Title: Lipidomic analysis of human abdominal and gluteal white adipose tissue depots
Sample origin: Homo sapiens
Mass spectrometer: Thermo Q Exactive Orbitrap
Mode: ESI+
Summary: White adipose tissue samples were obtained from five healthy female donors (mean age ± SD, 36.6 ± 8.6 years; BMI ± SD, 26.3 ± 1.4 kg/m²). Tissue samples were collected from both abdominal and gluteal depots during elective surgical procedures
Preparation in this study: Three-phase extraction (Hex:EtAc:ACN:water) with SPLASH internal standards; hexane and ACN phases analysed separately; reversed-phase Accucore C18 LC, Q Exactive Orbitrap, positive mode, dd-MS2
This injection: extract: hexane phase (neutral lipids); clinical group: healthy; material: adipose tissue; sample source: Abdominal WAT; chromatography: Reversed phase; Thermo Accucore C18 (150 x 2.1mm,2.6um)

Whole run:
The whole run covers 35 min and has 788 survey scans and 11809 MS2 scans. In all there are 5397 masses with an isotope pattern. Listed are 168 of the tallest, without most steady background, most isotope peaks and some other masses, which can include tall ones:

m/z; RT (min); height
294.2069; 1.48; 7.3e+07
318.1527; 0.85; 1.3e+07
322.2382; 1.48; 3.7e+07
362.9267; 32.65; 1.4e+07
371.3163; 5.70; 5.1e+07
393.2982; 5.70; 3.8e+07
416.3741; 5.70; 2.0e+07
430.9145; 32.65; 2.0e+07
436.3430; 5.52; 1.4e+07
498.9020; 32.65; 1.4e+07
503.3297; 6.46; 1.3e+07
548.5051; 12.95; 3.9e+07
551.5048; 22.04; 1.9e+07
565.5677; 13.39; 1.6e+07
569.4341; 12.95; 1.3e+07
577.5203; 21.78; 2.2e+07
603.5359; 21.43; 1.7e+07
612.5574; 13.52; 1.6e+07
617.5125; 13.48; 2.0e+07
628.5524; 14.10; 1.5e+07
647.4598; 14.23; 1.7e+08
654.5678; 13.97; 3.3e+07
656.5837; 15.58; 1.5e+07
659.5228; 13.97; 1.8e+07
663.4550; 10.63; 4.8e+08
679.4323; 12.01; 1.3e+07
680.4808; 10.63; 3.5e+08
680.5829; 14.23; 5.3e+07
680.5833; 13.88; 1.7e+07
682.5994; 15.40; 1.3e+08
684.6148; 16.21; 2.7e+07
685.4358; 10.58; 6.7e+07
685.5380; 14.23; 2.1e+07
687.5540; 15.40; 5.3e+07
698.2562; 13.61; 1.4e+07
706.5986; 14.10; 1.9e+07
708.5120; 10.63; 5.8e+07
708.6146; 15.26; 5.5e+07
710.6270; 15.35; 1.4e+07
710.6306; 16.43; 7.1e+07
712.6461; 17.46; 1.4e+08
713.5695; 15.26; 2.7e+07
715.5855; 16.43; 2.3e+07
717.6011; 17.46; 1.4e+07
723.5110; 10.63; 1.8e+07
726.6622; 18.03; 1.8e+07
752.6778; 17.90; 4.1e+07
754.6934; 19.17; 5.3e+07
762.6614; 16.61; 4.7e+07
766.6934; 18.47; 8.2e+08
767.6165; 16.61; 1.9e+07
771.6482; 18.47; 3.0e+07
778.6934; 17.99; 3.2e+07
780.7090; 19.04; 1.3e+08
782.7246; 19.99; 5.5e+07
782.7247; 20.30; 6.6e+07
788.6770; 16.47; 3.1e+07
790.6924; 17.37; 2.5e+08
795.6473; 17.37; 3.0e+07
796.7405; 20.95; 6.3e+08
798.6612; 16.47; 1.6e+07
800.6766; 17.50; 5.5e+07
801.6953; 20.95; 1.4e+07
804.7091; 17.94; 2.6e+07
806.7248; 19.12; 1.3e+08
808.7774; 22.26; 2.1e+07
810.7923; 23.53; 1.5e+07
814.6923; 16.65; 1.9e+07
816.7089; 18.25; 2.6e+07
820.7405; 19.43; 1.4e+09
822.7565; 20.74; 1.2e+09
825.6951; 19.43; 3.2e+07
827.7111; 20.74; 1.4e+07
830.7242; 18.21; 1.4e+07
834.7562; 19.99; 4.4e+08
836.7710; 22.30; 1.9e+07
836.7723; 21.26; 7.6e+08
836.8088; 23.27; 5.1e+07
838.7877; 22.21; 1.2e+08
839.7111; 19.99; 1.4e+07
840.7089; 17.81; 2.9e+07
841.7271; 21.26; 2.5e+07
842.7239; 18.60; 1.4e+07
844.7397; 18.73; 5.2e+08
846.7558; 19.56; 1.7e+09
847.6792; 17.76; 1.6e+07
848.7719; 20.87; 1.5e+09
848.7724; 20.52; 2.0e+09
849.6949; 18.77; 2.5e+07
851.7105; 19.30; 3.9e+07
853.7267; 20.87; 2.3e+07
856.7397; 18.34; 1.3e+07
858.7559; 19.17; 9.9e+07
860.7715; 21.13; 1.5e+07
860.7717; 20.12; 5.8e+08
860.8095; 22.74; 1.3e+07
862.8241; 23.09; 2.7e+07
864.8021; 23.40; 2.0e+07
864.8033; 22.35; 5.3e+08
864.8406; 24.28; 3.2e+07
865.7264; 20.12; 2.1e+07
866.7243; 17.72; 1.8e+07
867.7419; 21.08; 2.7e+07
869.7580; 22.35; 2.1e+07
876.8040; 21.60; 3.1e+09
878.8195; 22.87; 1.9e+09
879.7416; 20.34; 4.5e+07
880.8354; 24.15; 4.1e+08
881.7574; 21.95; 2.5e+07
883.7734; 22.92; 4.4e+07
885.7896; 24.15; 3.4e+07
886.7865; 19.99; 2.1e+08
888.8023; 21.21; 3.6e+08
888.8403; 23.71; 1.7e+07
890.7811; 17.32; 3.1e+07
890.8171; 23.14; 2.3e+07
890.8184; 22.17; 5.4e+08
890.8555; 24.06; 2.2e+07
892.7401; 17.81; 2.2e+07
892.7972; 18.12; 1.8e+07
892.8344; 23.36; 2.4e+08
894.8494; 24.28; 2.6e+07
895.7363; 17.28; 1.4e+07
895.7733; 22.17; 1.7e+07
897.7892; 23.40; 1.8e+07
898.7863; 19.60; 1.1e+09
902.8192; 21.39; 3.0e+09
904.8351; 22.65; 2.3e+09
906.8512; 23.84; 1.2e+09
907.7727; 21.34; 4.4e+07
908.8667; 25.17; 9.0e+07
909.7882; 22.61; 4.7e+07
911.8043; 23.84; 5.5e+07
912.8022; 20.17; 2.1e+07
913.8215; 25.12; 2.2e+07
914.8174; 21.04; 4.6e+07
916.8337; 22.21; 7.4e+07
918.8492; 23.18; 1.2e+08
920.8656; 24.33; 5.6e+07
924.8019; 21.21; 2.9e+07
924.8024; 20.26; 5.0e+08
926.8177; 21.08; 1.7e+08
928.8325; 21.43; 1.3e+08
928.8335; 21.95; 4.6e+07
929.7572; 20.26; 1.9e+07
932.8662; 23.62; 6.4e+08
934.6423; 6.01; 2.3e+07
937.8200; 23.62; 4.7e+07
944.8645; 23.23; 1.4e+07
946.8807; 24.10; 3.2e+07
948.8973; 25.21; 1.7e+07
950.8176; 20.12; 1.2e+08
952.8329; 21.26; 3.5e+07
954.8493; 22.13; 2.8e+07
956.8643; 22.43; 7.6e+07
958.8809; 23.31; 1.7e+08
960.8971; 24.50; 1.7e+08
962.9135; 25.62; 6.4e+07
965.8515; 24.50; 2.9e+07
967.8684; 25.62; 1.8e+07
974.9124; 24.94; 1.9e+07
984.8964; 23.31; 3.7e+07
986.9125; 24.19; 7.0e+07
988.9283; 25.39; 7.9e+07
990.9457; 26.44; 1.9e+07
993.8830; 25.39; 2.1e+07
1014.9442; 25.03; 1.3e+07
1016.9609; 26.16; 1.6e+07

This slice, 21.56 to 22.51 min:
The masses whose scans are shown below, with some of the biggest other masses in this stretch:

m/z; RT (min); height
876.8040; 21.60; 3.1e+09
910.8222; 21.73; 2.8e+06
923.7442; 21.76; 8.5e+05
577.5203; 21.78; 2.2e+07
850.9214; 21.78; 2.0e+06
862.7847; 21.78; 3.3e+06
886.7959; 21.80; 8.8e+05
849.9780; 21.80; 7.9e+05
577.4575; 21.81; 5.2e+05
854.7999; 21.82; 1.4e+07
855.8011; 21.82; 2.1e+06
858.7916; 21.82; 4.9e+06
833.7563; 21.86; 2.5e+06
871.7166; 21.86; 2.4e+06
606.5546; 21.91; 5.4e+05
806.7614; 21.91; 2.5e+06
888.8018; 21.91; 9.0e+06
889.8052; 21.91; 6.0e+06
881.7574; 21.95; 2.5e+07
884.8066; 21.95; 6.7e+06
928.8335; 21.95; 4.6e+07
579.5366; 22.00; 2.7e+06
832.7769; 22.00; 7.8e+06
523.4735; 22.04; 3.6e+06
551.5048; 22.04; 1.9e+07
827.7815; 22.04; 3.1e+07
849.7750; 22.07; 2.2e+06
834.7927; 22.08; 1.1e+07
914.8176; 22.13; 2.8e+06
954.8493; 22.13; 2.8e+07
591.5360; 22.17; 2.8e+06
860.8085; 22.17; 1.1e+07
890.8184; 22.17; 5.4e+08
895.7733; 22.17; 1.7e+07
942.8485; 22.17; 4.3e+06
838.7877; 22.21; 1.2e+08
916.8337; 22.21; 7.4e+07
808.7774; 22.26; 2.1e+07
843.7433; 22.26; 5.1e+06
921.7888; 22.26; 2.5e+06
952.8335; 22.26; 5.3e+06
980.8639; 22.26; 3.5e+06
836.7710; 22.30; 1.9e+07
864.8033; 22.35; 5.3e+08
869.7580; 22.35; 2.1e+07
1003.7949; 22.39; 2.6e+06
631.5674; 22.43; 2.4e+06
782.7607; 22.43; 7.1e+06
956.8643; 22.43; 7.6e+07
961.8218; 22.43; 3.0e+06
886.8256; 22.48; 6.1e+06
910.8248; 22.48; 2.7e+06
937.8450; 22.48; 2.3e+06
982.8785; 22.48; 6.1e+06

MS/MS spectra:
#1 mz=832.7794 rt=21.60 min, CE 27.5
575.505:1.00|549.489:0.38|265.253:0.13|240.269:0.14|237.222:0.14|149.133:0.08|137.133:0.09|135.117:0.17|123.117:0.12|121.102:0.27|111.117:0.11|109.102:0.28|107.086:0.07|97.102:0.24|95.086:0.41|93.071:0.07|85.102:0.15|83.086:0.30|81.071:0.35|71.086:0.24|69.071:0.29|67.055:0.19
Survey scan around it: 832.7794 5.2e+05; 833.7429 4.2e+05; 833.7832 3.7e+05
Tentative composition C53H102NO5+.
Fragment ions:
  67.055 C5H7+
  69.071 C5H9+
  71.086 C5H11+
  81.071 C6H9+
  83.086 C6H11+
  85.102 C6H13+
  93.071 C7H9+
  95.086 C7H11+
  97.102 C7H13+
  107.086 C8H11+
  109.102 C8H13+
  111.117 C8H15+
  237.222 C16H29O+
  240.269 C16H34N+
  265.253 C18H33O+
  549.489 C35H65O4+
  575.505 C37H67O4+

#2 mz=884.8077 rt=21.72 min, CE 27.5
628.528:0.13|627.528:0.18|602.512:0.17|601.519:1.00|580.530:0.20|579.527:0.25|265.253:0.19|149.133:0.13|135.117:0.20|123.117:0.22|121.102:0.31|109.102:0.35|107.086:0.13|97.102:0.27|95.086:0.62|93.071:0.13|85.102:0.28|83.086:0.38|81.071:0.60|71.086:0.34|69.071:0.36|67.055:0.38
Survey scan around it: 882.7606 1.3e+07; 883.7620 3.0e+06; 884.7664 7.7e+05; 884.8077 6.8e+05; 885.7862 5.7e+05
Tentative composition C57H106NO5+. A better scan would help confirm this. (p = 0.69) The spectrum may be mixed.
Fragment ions:
  67.055 C5H7+
  69.071 C5H9+
  71.086 C5H11+
  81.071 C6H9+
  83.086 C6H11+
  85.102 C6H13+
  93.071 C7H9+
  95.086 C7H11+
  97.102 C7H13+
  107.086 C8H11+
  109.102 C8H13+
  265.253 C18H33O+
  627.528 C40H69NO4+•

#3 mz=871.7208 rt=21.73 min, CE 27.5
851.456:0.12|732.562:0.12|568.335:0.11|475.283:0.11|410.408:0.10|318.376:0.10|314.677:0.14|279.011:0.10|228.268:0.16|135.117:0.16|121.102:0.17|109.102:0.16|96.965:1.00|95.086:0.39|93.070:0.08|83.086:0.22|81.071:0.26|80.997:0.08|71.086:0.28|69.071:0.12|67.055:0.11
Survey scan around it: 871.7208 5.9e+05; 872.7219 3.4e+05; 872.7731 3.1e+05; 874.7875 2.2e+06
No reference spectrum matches. No formula scored well. By mass alone: 109.102 C8H13+, 95.086 C7H11+, 93.070 C7H9+, 83.086 C6H11+, 81.071 C6H9+, 71.086 C5H11+, 69.071 C5H9+, 67.055 C5H7+.

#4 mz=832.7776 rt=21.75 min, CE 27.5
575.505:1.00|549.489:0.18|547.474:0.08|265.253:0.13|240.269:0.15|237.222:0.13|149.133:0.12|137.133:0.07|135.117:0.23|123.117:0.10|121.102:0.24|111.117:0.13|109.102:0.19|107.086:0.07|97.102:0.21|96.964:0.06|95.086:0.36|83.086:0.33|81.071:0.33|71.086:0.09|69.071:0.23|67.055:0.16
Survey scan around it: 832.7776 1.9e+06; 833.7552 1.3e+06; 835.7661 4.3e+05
Tentative composition C53H102NO5+.
Fragment ions:
  67.055 C5H7+
  69.071 C5H9+
  71.086 C5H11+
  81.071 C6H9+
  83.086 C6H11+
  95.086 C7H11+
  97.102 C7H13+
  107.086 C8H11+
  109.102 C8H13+
  111.117 C8H15+
  237.222 C16H29O+
  240.269 C16H34N+
  265.253 C18H33O+
  547.474 C35H63O4+
  549.489 C35H65O4+
  575.505 C37H67O4+

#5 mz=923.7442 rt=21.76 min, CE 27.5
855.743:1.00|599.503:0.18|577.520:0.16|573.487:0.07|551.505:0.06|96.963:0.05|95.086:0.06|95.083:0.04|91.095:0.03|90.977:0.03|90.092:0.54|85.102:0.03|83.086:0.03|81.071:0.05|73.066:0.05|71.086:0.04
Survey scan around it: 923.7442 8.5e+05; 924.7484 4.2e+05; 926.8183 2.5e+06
Tentative composition C57H104KO6+. Another ion of the same compound would help confirm this.

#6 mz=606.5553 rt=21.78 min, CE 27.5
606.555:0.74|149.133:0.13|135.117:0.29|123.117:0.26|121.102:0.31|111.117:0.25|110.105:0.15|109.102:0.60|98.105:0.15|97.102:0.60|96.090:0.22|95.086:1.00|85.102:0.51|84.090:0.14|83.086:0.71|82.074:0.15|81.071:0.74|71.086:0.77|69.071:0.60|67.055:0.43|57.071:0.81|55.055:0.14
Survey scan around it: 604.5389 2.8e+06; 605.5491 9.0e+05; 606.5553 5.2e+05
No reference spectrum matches. No formula scored well. By mass alone: 111.117 C8H15+, 109.102 C8H13+, 97.102 C7H13+, 95.086 C7H11+, 85.102 C6H13+, 83.086 C6H11+, 81.071 C6H9+, 71.086 C5H11+, 69.071 C5H9+, 67.055 C5H7+.

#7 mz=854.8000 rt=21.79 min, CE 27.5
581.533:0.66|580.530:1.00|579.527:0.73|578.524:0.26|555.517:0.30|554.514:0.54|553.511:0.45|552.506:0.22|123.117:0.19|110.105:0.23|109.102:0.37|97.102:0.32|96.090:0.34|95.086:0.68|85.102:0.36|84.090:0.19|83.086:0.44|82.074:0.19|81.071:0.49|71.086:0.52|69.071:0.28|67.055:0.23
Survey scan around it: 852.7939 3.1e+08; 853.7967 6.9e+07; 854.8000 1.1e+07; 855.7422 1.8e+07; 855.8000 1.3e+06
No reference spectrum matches. No formula scored well. By mass alone: 109.102 C8H13+, 97.102 C7H13+, 95.086 C7H11+, 85.102 C6H13+, 83.086 C6H11+, 81.071 C6H9+, 71.086 C5H11+, 69.071 C5H9+, 67.055 C5H7+.

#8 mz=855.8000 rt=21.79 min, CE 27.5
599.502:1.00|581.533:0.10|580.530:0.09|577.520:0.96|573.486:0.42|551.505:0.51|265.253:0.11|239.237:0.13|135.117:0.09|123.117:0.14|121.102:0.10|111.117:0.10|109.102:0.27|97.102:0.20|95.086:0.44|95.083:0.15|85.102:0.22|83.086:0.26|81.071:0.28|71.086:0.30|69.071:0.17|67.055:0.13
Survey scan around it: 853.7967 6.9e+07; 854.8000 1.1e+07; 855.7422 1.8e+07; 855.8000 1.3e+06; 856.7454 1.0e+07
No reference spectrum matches. No formula scored well. By mass alone: 111.117 C8H15+, 109.102 C8H13+, 97.102 C7H13+, 95.086 C7H11+, 85.102 C6H13+, 83.086 C6H11+, 81.071 C6H9+, 71.086 C5H11+, 69.071 C5H9+, 67.055 C5H7+. The spectrum may be mixed.

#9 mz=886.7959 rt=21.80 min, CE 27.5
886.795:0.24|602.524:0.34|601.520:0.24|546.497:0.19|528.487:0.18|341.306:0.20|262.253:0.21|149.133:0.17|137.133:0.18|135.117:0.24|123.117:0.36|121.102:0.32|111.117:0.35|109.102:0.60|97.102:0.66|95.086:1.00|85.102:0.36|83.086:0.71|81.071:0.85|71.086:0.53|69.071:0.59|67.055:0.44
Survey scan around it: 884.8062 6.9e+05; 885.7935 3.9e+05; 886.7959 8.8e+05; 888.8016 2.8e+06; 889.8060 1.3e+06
Tentative composition C57H105O6+.

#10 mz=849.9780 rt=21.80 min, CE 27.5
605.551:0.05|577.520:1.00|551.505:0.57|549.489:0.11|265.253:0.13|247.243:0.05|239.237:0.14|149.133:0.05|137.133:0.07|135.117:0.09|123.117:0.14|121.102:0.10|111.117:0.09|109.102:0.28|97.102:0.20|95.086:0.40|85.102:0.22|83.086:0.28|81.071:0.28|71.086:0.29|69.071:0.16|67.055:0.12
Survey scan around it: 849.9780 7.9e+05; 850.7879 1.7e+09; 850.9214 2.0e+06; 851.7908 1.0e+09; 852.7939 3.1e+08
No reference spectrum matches. No formula scored well. By mass alone: 111.117 C8H15+, 109.102 C8H13+, 97.102 C7H13+, 95.086 C7H11+, 85.102 C6H13+, 83.086 C6H11+, 81.071 C6H9+, 71.086 C5H11+, 69.071 C5H9+, 67.055 C5H7+. The spectrum may be mixed.

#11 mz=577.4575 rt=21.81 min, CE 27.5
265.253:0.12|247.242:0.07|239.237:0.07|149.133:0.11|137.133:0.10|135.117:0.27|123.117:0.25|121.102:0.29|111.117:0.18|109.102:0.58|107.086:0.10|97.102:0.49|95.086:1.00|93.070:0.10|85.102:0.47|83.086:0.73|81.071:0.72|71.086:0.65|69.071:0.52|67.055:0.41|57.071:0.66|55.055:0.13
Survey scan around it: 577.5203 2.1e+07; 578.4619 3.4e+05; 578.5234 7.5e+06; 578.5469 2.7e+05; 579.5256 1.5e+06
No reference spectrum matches. Candidate ion formulas, none certain: C34H61N2O5+, score 0.43. By mass alone: 111.117 C8H15+, 109.102 C8H13+, 107.086 C8H11+, 97.102 C7H13+, 95.086 C7H11+, 93.070 C7H9+, 85.102 C6H13+, 83.086 C6H11+, 81.071 C6H9+, 71.086 C5H11+, 69.071 C5H9+, 67.055 C5H7+, 57.071 C4H9+, 55.055 C4H7+. The spectrum may be mixed.

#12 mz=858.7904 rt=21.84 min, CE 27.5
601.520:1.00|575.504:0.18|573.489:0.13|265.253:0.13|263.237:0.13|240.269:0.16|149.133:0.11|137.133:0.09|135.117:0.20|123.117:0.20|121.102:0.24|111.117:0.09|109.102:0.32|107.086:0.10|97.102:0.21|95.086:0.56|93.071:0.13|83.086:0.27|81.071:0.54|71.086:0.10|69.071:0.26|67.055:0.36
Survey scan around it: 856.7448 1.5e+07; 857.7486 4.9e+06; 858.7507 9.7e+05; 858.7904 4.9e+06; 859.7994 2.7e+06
Ion C55H104NO5+, likely [M+NH4]+ of C55H100O5; structure open. (p = 0.79).
Fragment ions:
  67.055 C5H7+
  69.071 C5H9+
  71.086 C5H11+
  81.071 C6H9+
  83.086 C6H11+
  93.071 C7H9+
  95.086 C7H11+
  97.102 C7H13+
  107.086 C8H11+
  109.102 C8H13+
  111.117 C8H15+
  240.269 C16H34N+
  263.237 C18H31O+
  265.253 C18H33O+
  573.489 C37H65O4+
  575.504 C37H67O4+
  601.520 C39H69O4+

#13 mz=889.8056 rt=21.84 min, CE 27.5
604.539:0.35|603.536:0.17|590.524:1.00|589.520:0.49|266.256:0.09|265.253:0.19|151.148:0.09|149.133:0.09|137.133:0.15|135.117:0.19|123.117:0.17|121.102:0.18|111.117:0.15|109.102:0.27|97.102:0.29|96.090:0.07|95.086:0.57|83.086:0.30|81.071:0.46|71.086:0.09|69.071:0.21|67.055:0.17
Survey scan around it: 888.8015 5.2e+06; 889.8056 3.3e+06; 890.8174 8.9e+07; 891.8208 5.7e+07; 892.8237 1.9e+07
Ion formula C56H106NO6+; adduct and structure open. The selected precursor is its M+1 isotope peak. (p = 0.98)

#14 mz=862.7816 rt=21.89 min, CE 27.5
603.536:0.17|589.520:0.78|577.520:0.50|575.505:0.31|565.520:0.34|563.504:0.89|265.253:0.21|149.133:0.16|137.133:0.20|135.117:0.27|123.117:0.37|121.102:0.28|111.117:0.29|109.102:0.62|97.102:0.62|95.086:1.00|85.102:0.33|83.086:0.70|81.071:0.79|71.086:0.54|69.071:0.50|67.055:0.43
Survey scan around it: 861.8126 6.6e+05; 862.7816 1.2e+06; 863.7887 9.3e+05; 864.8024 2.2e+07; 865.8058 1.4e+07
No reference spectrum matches. No formula scored well. By mass alone: 111.117 C8H15+, 109.102 C8H13+, 97.102 C7H13+, 95.086 C7H11+, 85.102 C6H13+, 83.086 C6H11+, 81.071 C6H9+, 71.086 C5H11+, 69.071 C5H9+, 67.055 C5H7+.

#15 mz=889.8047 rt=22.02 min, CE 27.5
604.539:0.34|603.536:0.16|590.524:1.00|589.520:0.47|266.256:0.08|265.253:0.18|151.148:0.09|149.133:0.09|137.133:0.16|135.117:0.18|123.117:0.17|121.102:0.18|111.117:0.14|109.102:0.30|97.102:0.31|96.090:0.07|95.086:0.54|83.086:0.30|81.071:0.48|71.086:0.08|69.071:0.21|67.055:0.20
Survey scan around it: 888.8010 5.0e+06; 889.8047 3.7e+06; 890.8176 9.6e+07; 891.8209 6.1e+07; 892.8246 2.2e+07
Ion formula C56H106NO6+; adduct and structure open. The selected precursor is its M+1 isotope peak. (p = 0.98)

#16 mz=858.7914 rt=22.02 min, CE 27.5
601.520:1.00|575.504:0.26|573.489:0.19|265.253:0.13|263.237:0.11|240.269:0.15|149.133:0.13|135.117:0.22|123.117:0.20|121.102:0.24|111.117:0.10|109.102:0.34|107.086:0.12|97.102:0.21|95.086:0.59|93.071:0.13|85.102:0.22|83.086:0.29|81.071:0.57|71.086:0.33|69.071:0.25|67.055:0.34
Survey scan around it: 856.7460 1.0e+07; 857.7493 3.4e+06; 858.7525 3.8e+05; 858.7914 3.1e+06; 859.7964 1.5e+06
Ion C55H104NO5+, likely [M+NH4]+ of C55H100O5; structure open. (p = 0.79).
Fragment ions:
  67.055 C5H7+
  69.071 C5H9+
  71.086 C5H11+
  81.071 C6H9+
  83.086 C6H11+
  85.102 C6H13+
  93.071 C7H9+
  95.086 C7H11+
  97.102 C7H13+
  107.086 C8H11+
  109.102 C8H13+
  111.117 C8H15+
  240.269 C16H34N+
  263.237 C18H31O+
  265.253 C18H33O+
  573.489 C37H65O4+
  575.504 C37H67O4+
  601.520 C39H69O4+

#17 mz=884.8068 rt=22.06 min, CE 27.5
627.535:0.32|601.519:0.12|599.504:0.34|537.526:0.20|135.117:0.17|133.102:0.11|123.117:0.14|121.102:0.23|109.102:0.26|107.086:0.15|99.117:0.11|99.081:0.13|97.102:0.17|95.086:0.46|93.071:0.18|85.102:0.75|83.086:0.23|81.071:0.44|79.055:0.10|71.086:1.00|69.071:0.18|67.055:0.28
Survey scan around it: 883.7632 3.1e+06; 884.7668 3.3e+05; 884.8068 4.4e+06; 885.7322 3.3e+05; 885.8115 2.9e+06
Tentative composition C57H106NO5+.
Fragment ions:
  67.055 C5H7+
  69.071 C5H9+
  71.086 C5H11+
  79.055 C6H7+
  81.071 C6H9+
  83.086 C6H11+
  85.102 C6H13+
  93.071 C7H9+
  95.086 C7H11+
  97.102 C7H13+
  99.081 C6H11O+
  99.117 C7H15+
  107.086 C8H11+
  109.102 C8H13+
  133.102 C10H13+
  537.526 C35H69O3+
  599.504 C39H67O4+

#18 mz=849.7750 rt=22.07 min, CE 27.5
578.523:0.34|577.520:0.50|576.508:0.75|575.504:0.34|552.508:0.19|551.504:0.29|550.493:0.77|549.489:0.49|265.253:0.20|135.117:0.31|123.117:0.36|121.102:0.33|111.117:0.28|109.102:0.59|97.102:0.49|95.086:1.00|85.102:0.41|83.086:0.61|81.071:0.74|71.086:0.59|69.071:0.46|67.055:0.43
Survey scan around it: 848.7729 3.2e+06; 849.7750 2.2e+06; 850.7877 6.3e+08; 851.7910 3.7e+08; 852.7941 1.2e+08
Tentative composition C53H102NO6+.

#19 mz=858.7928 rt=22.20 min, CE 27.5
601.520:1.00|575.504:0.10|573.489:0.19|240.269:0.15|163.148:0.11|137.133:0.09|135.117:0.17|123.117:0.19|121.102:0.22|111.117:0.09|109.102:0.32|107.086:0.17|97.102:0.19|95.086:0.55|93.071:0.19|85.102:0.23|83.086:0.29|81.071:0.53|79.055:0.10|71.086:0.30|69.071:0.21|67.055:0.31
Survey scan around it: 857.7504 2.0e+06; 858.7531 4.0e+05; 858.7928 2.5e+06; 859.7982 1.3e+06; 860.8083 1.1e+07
Ion C55H104NO5+, likely [M+NH4]+ of C55H100O5; structure open. (p = 0.79).
Fragment ions:
  67.055 C5H7+
  69.071 C5H9+
  71.086 C5H11+
  79.055 C6H7+
  81.071 C6H9+
  83.086 C6H11+
  85.102 C6H13+
  93.071 C7H9+
  95.086 C7H11+
  97.102 C7H13+
  107.086 C8H11+
  109.102 C8H13+
  111.117 C8H15+
  163.148 C12H19+
  240.269 C16H34N+
  573.489 C37H65O4+
  601.520 C39H69O4+

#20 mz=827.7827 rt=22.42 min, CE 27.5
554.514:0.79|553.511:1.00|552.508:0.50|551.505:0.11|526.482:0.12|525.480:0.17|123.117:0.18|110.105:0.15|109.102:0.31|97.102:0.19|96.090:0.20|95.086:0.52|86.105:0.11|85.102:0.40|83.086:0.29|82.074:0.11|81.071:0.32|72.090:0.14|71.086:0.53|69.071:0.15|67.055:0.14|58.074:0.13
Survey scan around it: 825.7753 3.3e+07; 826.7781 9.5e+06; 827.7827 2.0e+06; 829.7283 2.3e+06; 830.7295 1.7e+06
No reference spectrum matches. No formula scored well. By mass alone: 109.102 C8H13+, 97.102 C7H13+, 95.086 C7H11+, 85.102 C6H13+, 83.086 C6H11+, 81.071 C6H9+, 71.086 C5H11+, 69.071 C5H9+, 67.055 C5H7+.

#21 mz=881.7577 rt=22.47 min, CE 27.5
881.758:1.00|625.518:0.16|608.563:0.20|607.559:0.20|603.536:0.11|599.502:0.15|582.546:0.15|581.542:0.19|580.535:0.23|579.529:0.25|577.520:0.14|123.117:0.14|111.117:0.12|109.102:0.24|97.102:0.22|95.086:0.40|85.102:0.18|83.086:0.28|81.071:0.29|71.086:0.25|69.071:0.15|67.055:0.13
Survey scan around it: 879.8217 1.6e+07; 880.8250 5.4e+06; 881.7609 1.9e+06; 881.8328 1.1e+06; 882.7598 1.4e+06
Tentative composition C55H102NaO6+. (p = 0.72).
Fragment ions:
  67.055 C5H7+
  69.071 C5H9+
  71.086 C5H11+
  81.071 C6H9+
  83.086 C6H11+
  85.102 C6H13+
  95.086 C7H11+
  97.102 C7H13+
  109.102 C8H13+
  111.117 C8H15+
  599.502 C37H68NaO4+
  625.518 C39H70NaO4+
  881.758 precursor

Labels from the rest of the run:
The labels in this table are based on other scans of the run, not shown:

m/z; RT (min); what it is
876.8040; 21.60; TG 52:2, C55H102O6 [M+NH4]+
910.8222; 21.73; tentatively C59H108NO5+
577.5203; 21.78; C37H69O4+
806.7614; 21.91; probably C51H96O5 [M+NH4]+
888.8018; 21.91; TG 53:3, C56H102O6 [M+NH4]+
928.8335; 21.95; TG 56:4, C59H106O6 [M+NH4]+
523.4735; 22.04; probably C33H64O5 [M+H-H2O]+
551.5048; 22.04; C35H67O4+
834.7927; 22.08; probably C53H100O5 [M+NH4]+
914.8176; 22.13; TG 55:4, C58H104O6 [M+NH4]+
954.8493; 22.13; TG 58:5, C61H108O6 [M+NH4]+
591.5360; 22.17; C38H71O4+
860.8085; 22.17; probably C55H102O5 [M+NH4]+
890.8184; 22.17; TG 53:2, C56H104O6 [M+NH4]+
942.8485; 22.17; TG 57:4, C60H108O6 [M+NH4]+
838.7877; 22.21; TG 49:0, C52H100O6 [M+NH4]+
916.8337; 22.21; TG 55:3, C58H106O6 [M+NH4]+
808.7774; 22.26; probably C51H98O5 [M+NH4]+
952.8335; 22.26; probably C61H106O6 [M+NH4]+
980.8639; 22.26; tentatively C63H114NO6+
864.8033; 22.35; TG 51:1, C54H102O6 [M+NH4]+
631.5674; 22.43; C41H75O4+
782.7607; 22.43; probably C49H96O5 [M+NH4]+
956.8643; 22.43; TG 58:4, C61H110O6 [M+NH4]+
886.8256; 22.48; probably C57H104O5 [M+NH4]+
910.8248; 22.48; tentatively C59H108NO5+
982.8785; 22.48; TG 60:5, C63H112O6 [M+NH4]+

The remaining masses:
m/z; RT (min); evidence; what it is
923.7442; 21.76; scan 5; tentatively C57H104KO6+
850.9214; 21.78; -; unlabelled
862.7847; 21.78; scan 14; unlabelled
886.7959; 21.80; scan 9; perhaps an isotope peak of C57H105O6+
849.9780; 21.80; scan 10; unlabelled
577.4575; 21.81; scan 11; unlabelled
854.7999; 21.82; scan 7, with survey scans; probably an isotope peak of 850.7883
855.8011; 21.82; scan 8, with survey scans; probably an isotope peak of 850.7883
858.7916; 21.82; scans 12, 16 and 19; probably C55H100O5 [M+NH4]+
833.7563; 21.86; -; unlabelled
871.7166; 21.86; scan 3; unlabelled
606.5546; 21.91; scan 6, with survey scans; probably an isotope peak of 605.5508
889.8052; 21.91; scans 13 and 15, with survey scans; probably an isotope peak of 888.8018
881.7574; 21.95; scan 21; tentatively C55H102NaO6+
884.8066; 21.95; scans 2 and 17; tentatively C57H106NO5+ (the spectrum may be mixed)
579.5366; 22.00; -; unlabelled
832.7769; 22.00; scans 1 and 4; tentatively C53H102NO5+
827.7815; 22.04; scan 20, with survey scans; probably an isotope peak of 824.7725
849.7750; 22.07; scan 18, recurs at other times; perhaps an isotope peak of C53H102NO6+ (perhaps background, or a peak's tail)
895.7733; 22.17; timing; probably [M+Na]+ of the molecule that gives 890.8184 (TG 53:2)
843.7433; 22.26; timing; probably [M+Na]+ of the molecule that gives 838.7877 (TG 49:0)
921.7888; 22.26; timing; probably [M+Na]+ of the molecule that gives 916.8337 (TG 55:3)
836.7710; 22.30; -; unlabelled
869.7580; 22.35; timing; probably [M+Na]+ of the molecule that gives 864.8033 (TG 51:1)
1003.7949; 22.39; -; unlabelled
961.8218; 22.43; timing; probably [M+Na]+ of the molecule that gives 956.8643 (TG 58:4)
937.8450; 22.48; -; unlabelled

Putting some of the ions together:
- At 22.17 min, 2 masses probably come from one molecule, TG 53:2 (C56H104O6): 890.8184 [M+NH4]+ and 895.7733 [M+Na]+.
- At 22.21 min, 2 masses probably come from one molecule, TG 49:0 (C52H100O6): 838.7877 [M+NH4]+ and 843.7433 [M+Na]+.
- At 22.21 min, 2 masses probably come from one molecule, TG 55:3 (C58H106O6): 916.8337 [M+NH4]+ and 921.7888 [M+Na]+.
- At 22.35 min, 2 masses probably come from one molecule, TG 51:1 (C54H102O6): 864.8033 [M+NH4]+ and 869.7580 [M+Na]+.
- At 22.43 min, 2 masses probably come from one molecule, TG 58:4 (C61H110O6): 956.8643 [M+NH4]+ and 961.8218 [M+Na]+.